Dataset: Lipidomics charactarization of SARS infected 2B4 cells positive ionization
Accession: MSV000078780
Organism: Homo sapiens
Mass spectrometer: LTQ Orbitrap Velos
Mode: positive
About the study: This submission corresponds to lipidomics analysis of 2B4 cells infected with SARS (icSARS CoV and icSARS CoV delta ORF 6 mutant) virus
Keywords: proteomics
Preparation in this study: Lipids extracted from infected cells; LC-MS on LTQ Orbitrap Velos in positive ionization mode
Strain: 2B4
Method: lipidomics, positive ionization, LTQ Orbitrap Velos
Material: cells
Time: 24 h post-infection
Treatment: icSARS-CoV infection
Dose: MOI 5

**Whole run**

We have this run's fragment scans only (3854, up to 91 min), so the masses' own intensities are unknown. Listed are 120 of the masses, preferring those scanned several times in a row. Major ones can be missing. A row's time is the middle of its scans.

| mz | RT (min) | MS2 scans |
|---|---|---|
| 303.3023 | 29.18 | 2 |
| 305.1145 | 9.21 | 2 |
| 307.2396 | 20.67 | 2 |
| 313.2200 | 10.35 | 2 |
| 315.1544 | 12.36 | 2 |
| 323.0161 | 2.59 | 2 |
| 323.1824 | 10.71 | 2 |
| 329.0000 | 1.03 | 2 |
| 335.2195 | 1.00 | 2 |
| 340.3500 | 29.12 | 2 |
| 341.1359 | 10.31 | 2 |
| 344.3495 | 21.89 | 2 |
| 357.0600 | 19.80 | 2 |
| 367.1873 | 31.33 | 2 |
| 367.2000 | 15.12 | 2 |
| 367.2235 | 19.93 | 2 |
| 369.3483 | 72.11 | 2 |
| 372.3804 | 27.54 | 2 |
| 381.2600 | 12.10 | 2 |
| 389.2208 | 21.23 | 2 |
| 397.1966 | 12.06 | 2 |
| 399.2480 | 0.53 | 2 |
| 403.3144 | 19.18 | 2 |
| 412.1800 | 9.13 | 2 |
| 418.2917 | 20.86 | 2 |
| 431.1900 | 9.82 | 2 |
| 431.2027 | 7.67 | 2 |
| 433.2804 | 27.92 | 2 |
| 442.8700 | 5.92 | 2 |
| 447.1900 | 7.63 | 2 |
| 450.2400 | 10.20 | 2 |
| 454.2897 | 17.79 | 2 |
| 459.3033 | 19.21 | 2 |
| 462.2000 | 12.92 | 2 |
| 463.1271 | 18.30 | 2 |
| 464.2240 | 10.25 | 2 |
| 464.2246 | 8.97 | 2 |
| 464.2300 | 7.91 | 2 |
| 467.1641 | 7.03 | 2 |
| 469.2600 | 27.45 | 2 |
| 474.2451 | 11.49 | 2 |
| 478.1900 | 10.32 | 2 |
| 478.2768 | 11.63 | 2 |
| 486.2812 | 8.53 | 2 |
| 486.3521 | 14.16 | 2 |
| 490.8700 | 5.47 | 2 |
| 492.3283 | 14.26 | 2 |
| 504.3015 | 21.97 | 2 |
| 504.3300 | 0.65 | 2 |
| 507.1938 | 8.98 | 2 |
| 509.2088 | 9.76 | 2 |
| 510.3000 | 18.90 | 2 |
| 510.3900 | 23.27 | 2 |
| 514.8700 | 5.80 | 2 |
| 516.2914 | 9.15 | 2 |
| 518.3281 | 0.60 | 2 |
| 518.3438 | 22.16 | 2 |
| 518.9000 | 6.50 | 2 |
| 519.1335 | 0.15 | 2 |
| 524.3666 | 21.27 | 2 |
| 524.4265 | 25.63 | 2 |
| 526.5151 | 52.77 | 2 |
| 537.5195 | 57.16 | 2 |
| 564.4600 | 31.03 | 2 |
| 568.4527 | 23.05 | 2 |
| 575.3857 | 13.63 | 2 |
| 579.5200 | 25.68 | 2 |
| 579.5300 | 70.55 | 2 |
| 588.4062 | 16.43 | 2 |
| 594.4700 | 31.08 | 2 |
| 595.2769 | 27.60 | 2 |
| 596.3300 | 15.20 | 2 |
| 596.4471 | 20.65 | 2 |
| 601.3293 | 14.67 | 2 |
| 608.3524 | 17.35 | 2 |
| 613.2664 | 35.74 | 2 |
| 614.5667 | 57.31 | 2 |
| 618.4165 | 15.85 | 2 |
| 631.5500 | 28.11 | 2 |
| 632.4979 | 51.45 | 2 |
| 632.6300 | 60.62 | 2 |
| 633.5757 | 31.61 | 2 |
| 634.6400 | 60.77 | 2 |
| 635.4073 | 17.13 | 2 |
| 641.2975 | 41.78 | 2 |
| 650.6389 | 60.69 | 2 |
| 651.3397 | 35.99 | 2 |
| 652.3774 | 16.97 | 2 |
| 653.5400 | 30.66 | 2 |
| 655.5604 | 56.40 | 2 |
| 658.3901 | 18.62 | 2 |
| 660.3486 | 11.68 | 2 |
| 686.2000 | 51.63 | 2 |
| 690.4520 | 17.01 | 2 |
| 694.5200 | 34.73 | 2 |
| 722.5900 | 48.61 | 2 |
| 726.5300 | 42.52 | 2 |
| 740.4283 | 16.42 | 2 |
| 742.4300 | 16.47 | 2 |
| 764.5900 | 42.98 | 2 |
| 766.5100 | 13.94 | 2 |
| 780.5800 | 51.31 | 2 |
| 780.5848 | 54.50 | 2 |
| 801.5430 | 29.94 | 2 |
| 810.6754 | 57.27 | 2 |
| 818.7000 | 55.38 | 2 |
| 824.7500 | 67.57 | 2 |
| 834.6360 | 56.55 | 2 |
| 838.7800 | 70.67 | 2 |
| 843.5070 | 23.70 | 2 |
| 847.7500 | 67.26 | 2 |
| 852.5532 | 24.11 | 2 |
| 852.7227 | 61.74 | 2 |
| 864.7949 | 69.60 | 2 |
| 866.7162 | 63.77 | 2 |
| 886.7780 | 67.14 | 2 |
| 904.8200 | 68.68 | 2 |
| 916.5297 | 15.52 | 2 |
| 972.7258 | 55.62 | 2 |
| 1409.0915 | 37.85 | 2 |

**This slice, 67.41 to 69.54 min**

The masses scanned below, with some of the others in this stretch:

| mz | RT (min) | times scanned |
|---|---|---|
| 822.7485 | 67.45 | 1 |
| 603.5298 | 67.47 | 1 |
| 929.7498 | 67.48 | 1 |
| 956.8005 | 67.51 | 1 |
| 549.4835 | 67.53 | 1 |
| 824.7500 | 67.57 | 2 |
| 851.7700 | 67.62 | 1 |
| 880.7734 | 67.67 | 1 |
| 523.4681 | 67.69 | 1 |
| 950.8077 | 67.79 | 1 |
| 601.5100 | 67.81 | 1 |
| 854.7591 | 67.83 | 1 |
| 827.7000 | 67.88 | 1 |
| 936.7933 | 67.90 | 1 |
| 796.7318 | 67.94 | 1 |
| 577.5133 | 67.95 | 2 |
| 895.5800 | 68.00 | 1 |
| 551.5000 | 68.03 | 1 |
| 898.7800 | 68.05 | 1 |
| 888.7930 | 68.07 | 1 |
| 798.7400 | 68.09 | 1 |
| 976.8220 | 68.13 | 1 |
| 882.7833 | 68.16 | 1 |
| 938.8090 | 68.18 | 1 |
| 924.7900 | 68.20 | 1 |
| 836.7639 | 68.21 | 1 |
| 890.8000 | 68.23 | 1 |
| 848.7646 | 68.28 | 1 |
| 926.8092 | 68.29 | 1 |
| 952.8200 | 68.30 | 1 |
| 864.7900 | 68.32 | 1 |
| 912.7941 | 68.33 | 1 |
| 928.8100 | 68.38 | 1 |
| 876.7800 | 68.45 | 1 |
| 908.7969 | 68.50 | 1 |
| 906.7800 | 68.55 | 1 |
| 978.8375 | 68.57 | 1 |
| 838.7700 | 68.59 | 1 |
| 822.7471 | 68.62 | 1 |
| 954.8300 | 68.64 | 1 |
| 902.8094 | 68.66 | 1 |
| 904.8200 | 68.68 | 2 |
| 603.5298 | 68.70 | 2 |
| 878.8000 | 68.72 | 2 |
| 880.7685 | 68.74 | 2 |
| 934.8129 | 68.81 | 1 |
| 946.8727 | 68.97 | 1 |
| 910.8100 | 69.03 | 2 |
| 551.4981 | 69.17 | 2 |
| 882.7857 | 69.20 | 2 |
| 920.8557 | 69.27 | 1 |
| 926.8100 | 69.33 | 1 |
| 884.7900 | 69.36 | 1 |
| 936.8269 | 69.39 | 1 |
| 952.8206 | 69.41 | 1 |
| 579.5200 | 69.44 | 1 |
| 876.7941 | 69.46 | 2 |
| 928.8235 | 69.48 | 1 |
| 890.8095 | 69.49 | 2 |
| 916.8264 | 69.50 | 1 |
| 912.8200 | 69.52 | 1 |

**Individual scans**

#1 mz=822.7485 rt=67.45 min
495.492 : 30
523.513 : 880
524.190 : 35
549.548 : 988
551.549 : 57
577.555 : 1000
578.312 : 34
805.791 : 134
Composition C51H100NO6+; not identified further. This scan alone may not settle the call.

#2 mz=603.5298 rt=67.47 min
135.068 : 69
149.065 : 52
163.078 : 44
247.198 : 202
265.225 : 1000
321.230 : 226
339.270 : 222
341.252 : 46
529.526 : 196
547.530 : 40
Tentative composition C39H71O4+. This scan alone may not settle the call. Much of the strong signal is not assigned to this ion.

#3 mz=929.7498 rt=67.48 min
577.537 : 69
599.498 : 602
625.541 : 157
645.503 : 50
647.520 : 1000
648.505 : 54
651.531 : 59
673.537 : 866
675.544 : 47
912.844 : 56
Tentative composition C59H102NaO6+.
Assigned peaks: m/z 647.520 C40H71O6+ | m/z 651.531 C43H71O4+ | m/z 673.537 C42H73O6+

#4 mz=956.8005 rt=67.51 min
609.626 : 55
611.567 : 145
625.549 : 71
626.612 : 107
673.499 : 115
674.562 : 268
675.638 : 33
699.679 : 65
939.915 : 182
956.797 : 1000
Tentative composition C63H106NO5+. This scan alone may not settle the call.

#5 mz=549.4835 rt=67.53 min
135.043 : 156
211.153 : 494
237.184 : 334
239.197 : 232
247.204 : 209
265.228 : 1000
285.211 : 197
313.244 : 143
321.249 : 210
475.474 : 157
Tentative composition C35H65O4+. This scan alone may not settle the call.

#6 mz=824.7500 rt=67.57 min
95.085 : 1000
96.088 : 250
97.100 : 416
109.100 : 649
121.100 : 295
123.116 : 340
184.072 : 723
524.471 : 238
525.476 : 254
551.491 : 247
Low-mass fragments fit 123.116 C9H15+, 121.100 C9H13+, 109.100 C8H13+, 97.100 C7H13+, 95.085 C7H11+.

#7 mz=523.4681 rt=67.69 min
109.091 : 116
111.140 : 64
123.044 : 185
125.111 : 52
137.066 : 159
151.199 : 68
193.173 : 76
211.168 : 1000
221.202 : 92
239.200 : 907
Tentative composition C33H63O4+.
Assigned peaks: m/z 123.044 C7H7O2+ | m/z 211.168 C13H23O2+

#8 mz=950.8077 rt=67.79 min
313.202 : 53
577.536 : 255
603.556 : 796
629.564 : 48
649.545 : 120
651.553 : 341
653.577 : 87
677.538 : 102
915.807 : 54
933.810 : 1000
Composition C61H108NO6+; not identified further. This scan alone may not settle the call. Estimated probability 0.96.
Assigned peaks: m/z 603.556 C39H73NO3+• | m/z 629.564 C38H77O6+ | m/z 651.553 C40H75O6+ | m/z 933.810 C61H107NO5+•

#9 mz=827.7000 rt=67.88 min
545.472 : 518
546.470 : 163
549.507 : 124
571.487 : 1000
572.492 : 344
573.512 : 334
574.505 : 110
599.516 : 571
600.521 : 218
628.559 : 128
Tentative composition C51H96NaO6+. This scan alone may not settle the call.

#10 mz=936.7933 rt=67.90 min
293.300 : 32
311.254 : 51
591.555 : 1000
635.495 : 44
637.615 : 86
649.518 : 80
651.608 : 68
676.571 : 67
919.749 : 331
Composition C60H106NO6+; not identified further. Estimated probability 0.96.

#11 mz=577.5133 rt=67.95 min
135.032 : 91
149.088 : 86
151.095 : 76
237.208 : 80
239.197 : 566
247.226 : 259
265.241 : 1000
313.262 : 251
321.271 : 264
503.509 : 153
Composition C37H69O4+; not identified further. This scan alone may not settle the call.

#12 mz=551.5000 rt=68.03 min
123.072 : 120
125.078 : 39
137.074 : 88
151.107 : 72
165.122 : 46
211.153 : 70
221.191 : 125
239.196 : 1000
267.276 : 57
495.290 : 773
Tentative composition C35H67O4+. This scan alone may not settle the call.

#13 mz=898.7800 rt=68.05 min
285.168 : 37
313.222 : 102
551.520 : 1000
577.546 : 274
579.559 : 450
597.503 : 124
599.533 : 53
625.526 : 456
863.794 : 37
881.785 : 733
Composition C57H104NO6+; not identified further. This scan alone may not settle the call.

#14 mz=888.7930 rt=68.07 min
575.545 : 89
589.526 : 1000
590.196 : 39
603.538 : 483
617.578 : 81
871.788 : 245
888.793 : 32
Tentative composition C56H106NO6+.

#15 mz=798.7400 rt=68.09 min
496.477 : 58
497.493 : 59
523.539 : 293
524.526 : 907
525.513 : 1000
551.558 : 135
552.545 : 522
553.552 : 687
Tentative composition C49H98NO6+. The selected precursor is its M+2 isotope peak.

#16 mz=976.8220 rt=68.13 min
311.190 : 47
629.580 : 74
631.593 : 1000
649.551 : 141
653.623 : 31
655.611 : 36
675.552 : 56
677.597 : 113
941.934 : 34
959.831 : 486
Composition C63H110NO6+; not identified further. This scan alone may not settle the call.

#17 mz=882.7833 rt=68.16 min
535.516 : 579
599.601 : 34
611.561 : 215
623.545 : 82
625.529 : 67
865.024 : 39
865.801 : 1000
Tentative composition C57H104NO5+. This scan alone may not settle the call. Much of the strong signal is not assigned to this ion.

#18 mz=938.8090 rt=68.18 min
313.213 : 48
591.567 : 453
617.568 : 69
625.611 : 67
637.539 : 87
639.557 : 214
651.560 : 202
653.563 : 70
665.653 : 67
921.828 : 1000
Composition C60H108NO6+; not identified further. This scan alone may not settle the call. Much of the strong signal is not assigned to this ion.

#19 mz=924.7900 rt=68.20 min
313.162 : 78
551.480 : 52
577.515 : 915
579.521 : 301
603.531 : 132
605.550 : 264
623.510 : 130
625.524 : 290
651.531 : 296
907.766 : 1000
Tentative composition C59H106NO6+. This scan alone may not settle the call. Estimated probability 0.72.
Assigned peaks: m/z 313.162 C16H25O6+ | m/z 551.480 C38H63O2+ | m/z 577.515 C37H69O4+ | m/z 603.531 C39H71O4+ | m/z 605.550 C42H71NO+• | m/z 651.531 C43H71O4+ | m/z 907.766 C59H103O6+ (loss of NH3)

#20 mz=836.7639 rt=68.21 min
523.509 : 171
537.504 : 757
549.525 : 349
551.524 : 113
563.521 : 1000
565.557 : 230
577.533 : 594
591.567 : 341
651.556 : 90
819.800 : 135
Tentative composition C52H102NO6+. This scan alone may not settle the call.

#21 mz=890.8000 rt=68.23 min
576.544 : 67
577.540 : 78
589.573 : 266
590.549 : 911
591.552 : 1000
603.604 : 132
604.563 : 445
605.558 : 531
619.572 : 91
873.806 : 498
Tentative composition C56H106NO6+. The selected precursor is its M+2 isotope peak.

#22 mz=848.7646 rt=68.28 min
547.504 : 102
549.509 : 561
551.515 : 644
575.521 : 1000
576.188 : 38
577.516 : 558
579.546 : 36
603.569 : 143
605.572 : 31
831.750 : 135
Tentative composition C53H102NO6+. This scan alone may not settle the call. Estimated probability 0.76.
Assigned peaks: m/z 547.504 C36H67O3+ | m/z 575.521 C34H71O6+ | m/z 577.516 C37H69O4+ | m/z 603.569 C40H75O3+

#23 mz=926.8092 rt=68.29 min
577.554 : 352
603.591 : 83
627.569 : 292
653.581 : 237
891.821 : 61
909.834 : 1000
Tentative composition C59H108NO6+. Much of the strong signal is not assigned to this ion.

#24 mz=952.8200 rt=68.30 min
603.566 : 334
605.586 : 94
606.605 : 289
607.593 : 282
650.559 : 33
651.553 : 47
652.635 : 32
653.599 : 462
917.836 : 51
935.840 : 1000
Composition C61H110NO6+; not identified further. This scan alone may not settle the call.

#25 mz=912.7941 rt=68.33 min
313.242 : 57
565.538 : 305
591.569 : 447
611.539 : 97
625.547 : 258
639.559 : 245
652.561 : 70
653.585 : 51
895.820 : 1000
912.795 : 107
Tentative composition C58H106NO6+.

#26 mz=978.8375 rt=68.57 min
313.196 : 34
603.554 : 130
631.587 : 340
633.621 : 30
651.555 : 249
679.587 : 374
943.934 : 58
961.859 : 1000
Tentative composition C63H112NO6+. This scan alone may not settle the call. Estimated probability 0.72.
Assigned peaks: m/z 603.554 C39H73NO3+• | m/z 631.587 C41H77NO3+• | m/z 651.555 C43H73NO3+• | m/z 679.587 C45H77NO3+•

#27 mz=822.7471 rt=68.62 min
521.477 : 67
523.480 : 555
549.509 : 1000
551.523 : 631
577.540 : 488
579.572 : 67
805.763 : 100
Tentative composition C51H100NO6+. Estimated probability 0.60.

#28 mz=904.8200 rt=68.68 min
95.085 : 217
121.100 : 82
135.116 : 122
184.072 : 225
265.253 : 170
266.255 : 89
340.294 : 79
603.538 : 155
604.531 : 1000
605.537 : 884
Tentative composition C57H108NO6+. The selected precursor is its M+2 isotope peak.

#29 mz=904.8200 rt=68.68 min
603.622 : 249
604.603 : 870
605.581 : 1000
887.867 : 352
Tentative composition C57H108NO6+. The selected precursor is its M+2 isotope peak.

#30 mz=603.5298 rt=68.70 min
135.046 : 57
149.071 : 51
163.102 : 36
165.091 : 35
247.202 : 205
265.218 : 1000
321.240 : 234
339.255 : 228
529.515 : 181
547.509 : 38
Tentative composition C39H71O4+. This scan alone may not settle the call.

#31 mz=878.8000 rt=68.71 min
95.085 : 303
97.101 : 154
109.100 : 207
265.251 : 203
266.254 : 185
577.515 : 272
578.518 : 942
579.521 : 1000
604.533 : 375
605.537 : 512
Tentative composition C55H106NO6+. The selected precursor is its M+2 isotope peak.

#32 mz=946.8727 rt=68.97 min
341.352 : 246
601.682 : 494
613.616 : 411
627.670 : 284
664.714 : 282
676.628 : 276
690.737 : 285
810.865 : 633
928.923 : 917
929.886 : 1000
Tentative composition C60H116NO6+.

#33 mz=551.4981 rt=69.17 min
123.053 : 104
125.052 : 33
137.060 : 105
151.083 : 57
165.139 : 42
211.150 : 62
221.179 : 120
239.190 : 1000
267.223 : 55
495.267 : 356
Composition C35H67O4+; not identified further. This scan alone may not settle the call.

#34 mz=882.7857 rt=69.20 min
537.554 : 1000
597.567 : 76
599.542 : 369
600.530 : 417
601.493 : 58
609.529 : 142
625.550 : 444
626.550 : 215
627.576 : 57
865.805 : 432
Tentative composition C57H104NO5+. This scan alone may not settle the call. Estimated probability 0.72.
Assigned peaks: m/z 537.554 C36H73O2+ | m/z 600.530 C39H70NO3+ | m/z 625.550 C42H73O3+

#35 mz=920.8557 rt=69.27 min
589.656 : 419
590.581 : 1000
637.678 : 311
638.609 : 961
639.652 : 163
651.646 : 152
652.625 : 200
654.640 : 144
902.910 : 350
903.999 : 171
Composition C58H114NO6+; not identified further.

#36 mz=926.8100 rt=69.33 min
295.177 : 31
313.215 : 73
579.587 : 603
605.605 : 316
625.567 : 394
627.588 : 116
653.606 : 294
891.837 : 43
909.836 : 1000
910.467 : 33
Tentative composition C59H108NO6+. This scan alone may not settle the call.

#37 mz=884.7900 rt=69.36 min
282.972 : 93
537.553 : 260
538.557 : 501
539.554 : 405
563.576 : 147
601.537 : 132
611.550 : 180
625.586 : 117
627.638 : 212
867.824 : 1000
Tentative composition C57H104NO5+. The selected precursor is its M+2 isotope peak.

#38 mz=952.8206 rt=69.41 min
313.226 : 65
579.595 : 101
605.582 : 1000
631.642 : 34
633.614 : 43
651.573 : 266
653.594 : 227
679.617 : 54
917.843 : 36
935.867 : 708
Tentative composition C61H110NO6+. This scan alone may not settle the call. Estimated probability 0.56.
Assigned peaks: m/z 605.582 C40H77O3+ | m/z 633.614 C42H81O3+ | m/z 679.617 C43H83O5+

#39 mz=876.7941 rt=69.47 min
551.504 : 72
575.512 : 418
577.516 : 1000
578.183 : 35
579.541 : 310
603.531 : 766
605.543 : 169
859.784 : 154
triacylglycerol; TG 52:2; C55H102O6; [M+NH4]+. Sum composition; the individual chains are not resolved.
Assigned peaks: m/z 577.516 C37H69O4+ | m/z 603.531 C39H71O4+

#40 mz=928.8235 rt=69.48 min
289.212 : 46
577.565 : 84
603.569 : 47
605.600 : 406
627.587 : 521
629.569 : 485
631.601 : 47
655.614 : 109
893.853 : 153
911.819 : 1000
Tentative composition C59H110NO6+. Estimated probability 0.80.
Assigned peaks: m/z 577.565 C42H73+ | m/z 603.569 C40H75O3+ | m/z 605.600 C44H77+ | m/z 627.587 C39H79O5+ | m/z 911.819 C59H109NO5+•

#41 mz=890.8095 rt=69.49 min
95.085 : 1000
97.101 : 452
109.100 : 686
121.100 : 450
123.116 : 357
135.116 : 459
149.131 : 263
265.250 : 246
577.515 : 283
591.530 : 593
triacylglycerol; TG 53:2; C56H104O6; [M+NH4]+.
Assigned peaks: m/z 95.085 C7H11+ | m/z 97.101 C7H13+ | m/z 109.100 C8H13+ | m/z 121.100 C9H13+ | m/z 123.116 C9H15+ | m/z 135.116 C10H15+ | m/z 149.131 C11H17+ | m/z 265.250 C18H33O+ | m/z 577.515 C37H69O4+ | m/z 591.530 C38H71O4+

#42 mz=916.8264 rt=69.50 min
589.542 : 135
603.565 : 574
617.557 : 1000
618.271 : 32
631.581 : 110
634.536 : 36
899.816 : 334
Composition C58H110NO6+; not identified further. Estimated probability 0.98. Class: Glycerolipids. This scan alone may not settle the call.
Assigned peaks: m/z 603.565 C40H75O3+ | m/z 631.581 C38H79O6+

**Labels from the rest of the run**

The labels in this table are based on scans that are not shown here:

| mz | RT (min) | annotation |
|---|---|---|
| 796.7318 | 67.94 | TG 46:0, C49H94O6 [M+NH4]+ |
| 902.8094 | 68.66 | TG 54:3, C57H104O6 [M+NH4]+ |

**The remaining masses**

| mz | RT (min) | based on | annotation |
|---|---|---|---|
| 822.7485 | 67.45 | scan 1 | probably C51H100NO6+ |
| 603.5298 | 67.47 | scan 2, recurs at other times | tentatively C39H71O4+ (the spectrum may be mixed) (perhaps background, or a peak's tail) |
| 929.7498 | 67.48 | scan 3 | tentatively C59H102NaO6+ |
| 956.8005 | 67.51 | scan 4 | tentatively C63H106NO5+ |
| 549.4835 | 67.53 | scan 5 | tentatively C35H65O4+ |
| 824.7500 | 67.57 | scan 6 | unknown |
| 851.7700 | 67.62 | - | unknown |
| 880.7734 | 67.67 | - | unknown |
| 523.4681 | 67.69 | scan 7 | tentatively C33H63O4+ |
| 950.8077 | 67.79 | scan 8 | probably C61H108NO6+ |
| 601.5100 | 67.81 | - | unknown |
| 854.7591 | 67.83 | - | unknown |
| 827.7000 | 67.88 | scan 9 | tentatively C51H96NaO6+ |
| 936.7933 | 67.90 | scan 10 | C60H106NO6+ |
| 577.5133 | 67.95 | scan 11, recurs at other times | probably C37H69O4+ (perhaps background, or a peak's tail) |
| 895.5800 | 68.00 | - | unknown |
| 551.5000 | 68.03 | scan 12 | tentatively C35H67O4+ |
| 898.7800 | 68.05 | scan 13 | probably C57H104NO6+ |
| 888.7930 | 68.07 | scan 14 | tentatively C56H106NO6+ |
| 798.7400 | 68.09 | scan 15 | perhaps an isotope peak of C49H98NO6+ |
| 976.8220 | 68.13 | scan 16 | probably C63H110NO6+ |
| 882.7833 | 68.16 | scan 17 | tentatively C57H104NO5+ (the spectrum may be mixed) |
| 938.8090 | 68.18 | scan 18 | probably C60H108NO6+ (the spectrum may be mixed) |
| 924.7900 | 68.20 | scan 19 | tentatively C59H106NO6+ |
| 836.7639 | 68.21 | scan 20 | tentatively C52H102NO6+ |
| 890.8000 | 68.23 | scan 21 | perhaps an isotope peak of C56H106NO6+ |
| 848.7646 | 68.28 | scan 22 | tentatively C53H102NO6+ |
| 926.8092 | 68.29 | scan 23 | tentatively C59H108NO6+ (the spectrum may be mixed) |
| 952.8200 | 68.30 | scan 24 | probably C61H110NO6+ |
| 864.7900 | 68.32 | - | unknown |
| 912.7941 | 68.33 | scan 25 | tentatively C58H106NO6+ |
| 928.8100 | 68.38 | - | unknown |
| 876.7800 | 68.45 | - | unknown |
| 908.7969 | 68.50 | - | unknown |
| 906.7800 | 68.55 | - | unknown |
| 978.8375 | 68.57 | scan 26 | tentatively C63H112NO6+ |
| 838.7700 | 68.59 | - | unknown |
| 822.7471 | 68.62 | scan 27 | tentatively C51H100NO6+ |
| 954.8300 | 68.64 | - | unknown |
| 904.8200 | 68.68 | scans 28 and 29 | perhaps an isotope peak of C57H108NO6+ |
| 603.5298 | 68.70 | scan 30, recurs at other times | tentatively C39H71O4+ (perhaps background, or a peak's tail) |
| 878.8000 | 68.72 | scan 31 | perhaps an isotope peak of C55H106NO6+ |
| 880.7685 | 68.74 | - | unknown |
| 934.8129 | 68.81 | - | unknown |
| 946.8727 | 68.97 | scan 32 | tentatively C60H116NO6+ |
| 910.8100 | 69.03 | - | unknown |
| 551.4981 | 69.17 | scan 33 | probably C35H67O4+ |
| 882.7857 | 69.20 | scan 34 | tentatively C57H104NO5+ |
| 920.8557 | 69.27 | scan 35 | probably C58H114NO6+ |
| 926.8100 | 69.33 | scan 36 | tentatively C59H108NO6+ |
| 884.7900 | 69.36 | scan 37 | perhaps an isotope peak of C57H104NO5+ |
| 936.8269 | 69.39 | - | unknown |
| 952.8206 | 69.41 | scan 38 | tentatively C61H110NO6+ |
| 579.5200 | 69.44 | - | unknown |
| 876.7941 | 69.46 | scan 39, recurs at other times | TG 52:2, C55H102O6 [M+NH4]+ (perhaps background, or a peak's tail) |
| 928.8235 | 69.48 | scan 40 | tentatively C59H110NO6+ |
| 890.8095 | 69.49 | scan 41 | TG 53:2, C56H104O6 [M+NH4]+ |
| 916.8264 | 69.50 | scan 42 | probably C58H110NO6+ |
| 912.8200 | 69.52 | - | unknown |